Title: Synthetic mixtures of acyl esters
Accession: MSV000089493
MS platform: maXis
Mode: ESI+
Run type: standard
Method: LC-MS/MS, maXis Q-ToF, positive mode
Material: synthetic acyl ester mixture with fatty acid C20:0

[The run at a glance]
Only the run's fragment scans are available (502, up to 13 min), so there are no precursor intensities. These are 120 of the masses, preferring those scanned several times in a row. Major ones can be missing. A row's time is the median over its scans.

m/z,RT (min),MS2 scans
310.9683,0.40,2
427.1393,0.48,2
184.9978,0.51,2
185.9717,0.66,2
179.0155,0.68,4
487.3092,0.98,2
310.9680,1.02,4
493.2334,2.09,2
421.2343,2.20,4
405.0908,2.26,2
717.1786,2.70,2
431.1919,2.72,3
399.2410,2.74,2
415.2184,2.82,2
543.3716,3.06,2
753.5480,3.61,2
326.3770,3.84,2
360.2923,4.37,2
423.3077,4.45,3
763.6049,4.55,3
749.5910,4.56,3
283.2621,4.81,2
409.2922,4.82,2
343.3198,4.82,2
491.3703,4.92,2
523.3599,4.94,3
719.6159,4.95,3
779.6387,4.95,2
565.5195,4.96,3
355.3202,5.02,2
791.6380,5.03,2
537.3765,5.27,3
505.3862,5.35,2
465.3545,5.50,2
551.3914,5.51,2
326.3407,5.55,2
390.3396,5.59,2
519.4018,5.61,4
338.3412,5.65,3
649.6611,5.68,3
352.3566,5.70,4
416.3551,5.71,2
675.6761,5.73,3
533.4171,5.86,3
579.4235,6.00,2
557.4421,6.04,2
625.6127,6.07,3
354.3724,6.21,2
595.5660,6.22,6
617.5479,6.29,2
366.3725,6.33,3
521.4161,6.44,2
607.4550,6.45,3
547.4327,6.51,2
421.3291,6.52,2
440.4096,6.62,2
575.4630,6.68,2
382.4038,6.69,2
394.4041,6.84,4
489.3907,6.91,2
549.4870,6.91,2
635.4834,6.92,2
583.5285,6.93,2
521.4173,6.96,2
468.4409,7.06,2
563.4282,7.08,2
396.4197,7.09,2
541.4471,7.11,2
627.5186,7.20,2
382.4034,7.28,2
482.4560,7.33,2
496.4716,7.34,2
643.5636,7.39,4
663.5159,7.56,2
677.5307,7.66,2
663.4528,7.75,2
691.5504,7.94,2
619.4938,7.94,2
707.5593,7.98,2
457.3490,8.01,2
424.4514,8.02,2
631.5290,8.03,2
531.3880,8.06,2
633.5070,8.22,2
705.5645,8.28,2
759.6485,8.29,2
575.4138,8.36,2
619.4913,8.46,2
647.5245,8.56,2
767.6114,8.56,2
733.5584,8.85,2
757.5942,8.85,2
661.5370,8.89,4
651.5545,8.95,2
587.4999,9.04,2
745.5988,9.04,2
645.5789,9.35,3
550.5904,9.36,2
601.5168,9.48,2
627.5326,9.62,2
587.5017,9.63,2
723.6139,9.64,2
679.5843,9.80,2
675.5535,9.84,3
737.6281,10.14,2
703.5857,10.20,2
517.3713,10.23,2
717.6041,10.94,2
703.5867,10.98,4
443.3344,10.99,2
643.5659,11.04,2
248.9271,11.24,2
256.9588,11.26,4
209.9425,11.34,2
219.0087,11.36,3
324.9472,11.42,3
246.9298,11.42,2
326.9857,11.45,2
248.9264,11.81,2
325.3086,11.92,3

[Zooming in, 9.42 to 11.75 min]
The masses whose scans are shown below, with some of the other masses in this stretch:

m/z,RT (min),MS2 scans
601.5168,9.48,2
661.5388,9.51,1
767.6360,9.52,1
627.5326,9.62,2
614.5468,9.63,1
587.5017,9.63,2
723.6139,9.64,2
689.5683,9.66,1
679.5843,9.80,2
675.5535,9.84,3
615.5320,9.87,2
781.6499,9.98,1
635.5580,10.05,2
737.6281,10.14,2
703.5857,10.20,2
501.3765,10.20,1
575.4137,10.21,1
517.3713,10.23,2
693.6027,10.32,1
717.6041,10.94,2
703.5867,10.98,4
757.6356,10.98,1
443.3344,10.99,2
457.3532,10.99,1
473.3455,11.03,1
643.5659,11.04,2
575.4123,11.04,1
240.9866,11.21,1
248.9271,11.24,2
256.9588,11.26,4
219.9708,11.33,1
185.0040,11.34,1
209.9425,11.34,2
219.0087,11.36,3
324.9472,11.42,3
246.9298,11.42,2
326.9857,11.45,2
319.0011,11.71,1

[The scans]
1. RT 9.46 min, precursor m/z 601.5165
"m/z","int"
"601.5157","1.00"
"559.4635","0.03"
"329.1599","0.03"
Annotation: Composition C37H70NaO4+; not identified further. This ion alone may not settle the call.

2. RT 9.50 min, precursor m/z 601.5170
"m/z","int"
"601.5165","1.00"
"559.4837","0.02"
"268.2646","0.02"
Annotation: Composition C37H70NaO4+; not identified further. This ion alone may not settle the call.

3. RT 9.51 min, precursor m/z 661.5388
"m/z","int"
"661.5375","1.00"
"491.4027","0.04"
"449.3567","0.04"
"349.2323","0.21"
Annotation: Ion formula probably C39H74NaO6+. This scan alone may not settle the call.

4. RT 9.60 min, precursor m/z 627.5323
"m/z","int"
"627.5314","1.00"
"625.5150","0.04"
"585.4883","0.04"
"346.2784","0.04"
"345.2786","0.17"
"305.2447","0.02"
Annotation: Likely formula C39H72O4 ([M+Na]+, ion C39H72NaO4+).
Fragment ions:
305.2447 = C18H34NaO2+
345.2786 = C23H37O2+
627.5314 = C39H72NaO4+ (precursor)
Candidates for C39H72O4 [M+Na]+, with the chance of each:
2-[(Z)-octadec-9-enoyl]oxypropyl (Z)-octadec-9-enoate, CCCCCCCCC=CCCCCCCCC(=O)OCC(C)OC(=O)CCCCCCCC=CCCCCCCCC: 13%
10-[(Z)-octadec-9-enoyl]oxyhenicos-11-enoic acid, CCCCCCCCC=CCCCCCCCC(=O)OC(C=CCCCCCCCCC)CCCCCCCCC(=O)O: 3%
other: 84%

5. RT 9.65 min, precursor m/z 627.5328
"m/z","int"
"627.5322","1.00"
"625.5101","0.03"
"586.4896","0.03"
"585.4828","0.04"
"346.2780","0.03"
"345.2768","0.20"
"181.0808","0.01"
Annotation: Likely formula C39H72O4 ([M+Na]+, ion C39H72NaO4+).
Fragment ions:
585.4828 = C36H66NaO4+ loss of C3H6
627.5322 = C39H72NaO4+ (precursor)
Candidates for C39H72O4 [M+Na]+, with the chance of each:
2-[(Z)-octadec-9-enoyl]oxypropyl (Z)-octadec-9-enoate, CCCCCCCCC=CCCCCCCCC(=O)OCC(C)OC(=O)CCCCCCCC=CCCCCCCCC: 13%
10-[(Z)-octadec-9-enoyl]oxyhenicos-11-enoic acid, CCCCCCCCC=CCCCCCCCC(=O)OC(C=CCCCCCCCCC)CCCCCCCCC(=O)O: 3%
other: 84%

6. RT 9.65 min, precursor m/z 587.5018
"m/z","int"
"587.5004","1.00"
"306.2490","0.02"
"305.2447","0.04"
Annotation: Ion formula probably C36H68NaO4+.
Fragment ions:
305.2447 = C18H34NaO2+
587.5004 = C36H68NaO4+ (precursor)

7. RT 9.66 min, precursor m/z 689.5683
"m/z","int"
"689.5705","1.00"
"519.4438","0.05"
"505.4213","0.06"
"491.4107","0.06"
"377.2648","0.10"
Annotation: Ion formula probably C41H78NaO6+.
Fragment ions:
377.2648 = C21H38NaO4+
491.4107 = C31H55O4+
505.4213 = C30H58NaO4+
689.5705 = C41H78NaO6+ (precursor)

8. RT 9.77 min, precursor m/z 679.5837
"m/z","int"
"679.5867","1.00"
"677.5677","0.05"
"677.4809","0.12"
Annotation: Ion formula probably C42H79O6+. This ion alone may not settle the call.

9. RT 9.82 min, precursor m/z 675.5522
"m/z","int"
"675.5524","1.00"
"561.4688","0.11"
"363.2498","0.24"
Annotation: Ion formula probably C40H76NaO6+.
Fragment ions:
363.2498 = C20H36NaO4+
675.5524 = C40H76NaO6+ (precursor)

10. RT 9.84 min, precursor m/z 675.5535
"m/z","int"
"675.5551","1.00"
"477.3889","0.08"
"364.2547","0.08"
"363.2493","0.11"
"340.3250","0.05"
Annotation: Likely formula C40H76O6 ([M+Na]+, ion C40H76NaO6+). Likely class: Glycerolipids.
Fragment ions:
363.2493 = C20H36NaO4+
477.3889 = C28H54NaO4+
675.5551 = C40H76NaO6+ (precursor)

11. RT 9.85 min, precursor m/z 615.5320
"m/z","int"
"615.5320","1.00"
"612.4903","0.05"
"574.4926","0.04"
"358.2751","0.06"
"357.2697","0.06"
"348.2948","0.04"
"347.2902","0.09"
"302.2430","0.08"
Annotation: Ion formula probably C38H72NaO4+. This ion alone may not settle the call.

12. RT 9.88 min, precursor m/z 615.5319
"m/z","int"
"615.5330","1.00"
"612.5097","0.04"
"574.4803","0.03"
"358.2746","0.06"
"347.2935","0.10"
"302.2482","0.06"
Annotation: Ion formula probably C38H72NaO4+. This ion alone may not settle the call.

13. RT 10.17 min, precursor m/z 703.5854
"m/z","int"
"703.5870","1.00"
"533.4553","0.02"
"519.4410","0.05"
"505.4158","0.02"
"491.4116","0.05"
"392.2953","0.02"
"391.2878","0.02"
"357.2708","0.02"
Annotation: Ion formula probably C42H80NaO6+. This scan alone may not settle the call.

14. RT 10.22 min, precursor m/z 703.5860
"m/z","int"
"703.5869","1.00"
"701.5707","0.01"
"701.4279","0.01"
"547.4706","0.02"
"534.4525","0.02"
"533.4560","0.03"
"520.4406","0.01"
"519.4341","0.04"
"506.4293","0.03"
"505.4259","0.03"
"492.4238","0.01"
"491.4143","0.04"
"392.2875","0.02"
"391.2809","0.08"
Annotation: Ion formula probably C42H80NaO6+. This scan alone may not settle the call.
Fragment ions:
391.2809 = C22H40NaO4+
505.4259 = C32H57O4+
533.4560 = C34H61O4+
703.5869 = C42H80NaO6+ (precursor)

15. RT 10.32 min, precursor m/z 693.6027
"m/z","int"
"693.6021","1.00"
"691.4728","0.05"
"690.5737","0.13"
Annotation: Ion formula probably C43H81O6+. This ion alone may not settle the call.

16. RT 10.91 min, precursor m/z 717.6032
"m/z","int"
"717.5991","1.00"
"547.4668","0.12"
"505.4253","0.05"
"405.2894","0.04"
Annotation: Ion formula probably C43H82NaO6+.
Fragment ions:
505.4253 = C32H57O4+
547.4668 = C33H64NaO4+
717.5991 = C43H82NaO6+ (precursor)

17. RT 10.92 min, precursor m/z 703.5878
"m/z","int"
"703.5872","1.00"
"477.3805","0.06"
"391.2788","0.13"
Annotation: Ion formula probably C42H80NaO6+. This scan alone may not settle the call.

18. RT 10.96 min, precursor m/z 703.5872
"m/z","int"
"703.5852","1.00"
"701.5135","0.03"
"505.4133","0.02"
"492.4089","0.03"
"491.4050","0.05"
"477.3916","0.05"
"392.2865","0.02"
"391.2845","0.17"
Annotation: Ion formula probably C42H80NaO6+. This scan alone may not settle the call.

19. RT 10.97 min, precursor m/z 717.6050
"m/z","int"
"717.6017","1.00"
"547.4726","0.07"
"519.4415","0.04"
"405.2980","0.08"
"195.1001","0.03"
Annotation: Ion formula probably C45H81O6+.
Fragment ions:
405.2980 = C25H41O4+
519.4415 = C33H59O4+
547.4726 = C35H63O4+
717.6017 = C45H81O6+ (precursor)

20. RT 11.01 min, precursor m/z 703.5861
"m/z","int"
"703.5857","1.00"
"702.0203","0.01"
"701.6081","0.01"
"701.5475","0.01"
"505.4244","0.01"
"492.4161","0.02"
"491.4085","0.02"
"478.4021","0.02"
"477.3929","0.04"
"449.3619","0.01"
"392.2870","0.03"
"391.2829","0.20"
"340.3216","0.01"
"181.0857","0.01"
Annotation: Ion formula probably C42H80NaO6+.
Fragment ions:
181.0857 = C10H13O3+
391.2829 = C22H40NaO4+
449.3619 = C28H49O4+
477.3929 = C30H53O4+
505.4244 = C32H57O4+
703.5857 = C42H80NaO6+ (precursor)

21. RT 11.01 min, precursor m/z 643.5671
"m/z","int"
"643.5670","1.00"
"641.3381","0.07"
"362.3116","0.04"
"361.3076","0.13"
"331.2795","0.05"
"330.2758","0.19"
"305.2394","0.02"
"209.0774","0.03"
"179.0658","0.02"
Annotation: Ion formula probably C42H75O4+.

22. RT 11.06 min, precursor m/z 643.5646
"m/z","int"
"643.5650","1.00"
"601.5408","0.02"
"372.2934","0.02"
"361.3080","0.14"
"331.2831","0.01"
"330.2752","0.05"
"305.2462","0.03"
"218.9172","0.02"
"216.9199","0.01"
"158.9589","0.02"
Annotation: Ion formula probably C40H76NaO4+.
Fragment ions:
305.2462 = C20H33O2+
331.2831 = C19H39O4+
643.5650 = C40H76NaO4+ (precursor)

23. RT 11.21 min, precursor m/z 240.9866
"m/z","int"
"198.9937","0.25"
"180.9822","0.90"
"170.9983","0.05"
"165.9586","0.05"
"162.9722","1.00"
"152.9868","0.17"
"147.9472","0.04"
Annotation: Likely inorganic or metal-containing ion.

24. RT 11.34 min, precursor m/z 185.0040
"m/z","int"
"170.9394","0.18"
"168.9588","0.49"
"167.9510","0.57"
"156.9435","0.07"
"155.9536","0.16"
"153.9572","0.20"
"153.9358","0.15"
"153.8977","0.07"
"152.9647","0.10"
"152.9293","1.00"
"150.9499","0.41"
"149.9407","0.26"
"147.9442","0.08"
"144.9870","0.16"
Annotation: Likely inorganic or metal-containing ion.

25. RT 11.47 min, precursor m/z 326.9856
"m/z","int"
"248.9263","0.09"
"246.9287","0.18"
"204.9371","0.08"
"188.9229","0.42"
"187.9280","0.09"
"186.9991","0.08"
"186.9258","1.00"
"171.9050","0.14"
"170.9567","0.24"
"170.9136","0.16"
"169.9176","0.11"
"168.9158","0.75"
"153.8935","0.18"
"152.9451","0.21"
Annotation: Likely inorganic or metal-containing ion.

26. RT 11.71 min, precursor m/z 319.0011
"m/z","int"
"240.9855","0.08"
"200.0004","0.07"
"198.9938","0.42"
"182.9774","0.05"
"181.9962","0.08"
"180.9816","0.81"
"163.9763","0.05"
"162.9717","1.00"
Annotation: Likely inorganic or metal-containing ion.

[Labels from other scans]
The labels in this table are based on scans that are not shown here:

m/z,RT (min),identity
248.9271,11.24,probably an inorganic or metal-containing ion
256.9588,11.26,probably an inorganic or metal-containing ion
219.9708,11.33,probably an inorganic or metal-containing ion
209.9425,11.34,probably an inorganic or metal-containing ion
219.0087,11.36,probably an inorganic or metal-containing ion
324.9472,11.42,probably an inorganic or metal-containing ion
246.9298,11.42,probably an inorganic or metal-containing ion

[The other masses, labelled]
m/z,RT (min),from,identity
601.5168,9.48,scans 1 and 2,probably C37H70NaO4+
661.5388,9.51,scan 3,tentatively C39H74NaO6+
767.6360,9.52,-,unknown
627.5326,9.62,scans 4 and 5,probably C39H72O4 [M+Na]+
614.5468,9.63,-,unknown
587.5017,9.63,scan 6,tentatively C36H68NaO4+
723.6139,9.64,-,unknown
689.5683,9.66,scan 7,tentatively C41H78NaO6+
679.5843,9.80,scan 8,tentatively C42H79O6+
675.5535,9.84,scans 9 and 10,probably C40H76O6 [M+Na]+
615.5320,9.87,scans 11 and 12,tentatively C38H72NaO4+
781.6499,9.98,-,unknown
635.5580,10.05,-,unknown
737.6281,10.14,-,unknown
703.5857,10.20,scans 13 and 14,tentatively C42H80NaO6+
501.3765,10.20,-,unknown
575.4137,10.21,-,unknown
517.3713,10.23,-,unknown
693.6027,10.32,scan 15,tentatively C43H81O6+
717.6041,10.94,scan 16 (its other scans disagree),tentatively C43H82NaO6+
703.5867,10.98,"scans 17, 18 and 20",tentatively C42H80NaO6+
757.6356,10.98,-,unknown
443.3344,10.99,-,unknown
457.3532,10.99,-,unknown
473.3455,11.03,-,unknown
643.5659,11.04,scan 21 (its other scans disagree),tentatively C42H75O4+
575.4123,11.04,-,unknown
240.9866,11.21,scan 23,probably an inorganic or metal-containing ion
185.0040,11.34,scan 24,probably an inorganic or metal-containing ion
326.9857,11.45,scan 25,probably an inorganic or metal-containing ion
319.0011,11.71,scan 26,probably an inorganic or metal-containing ion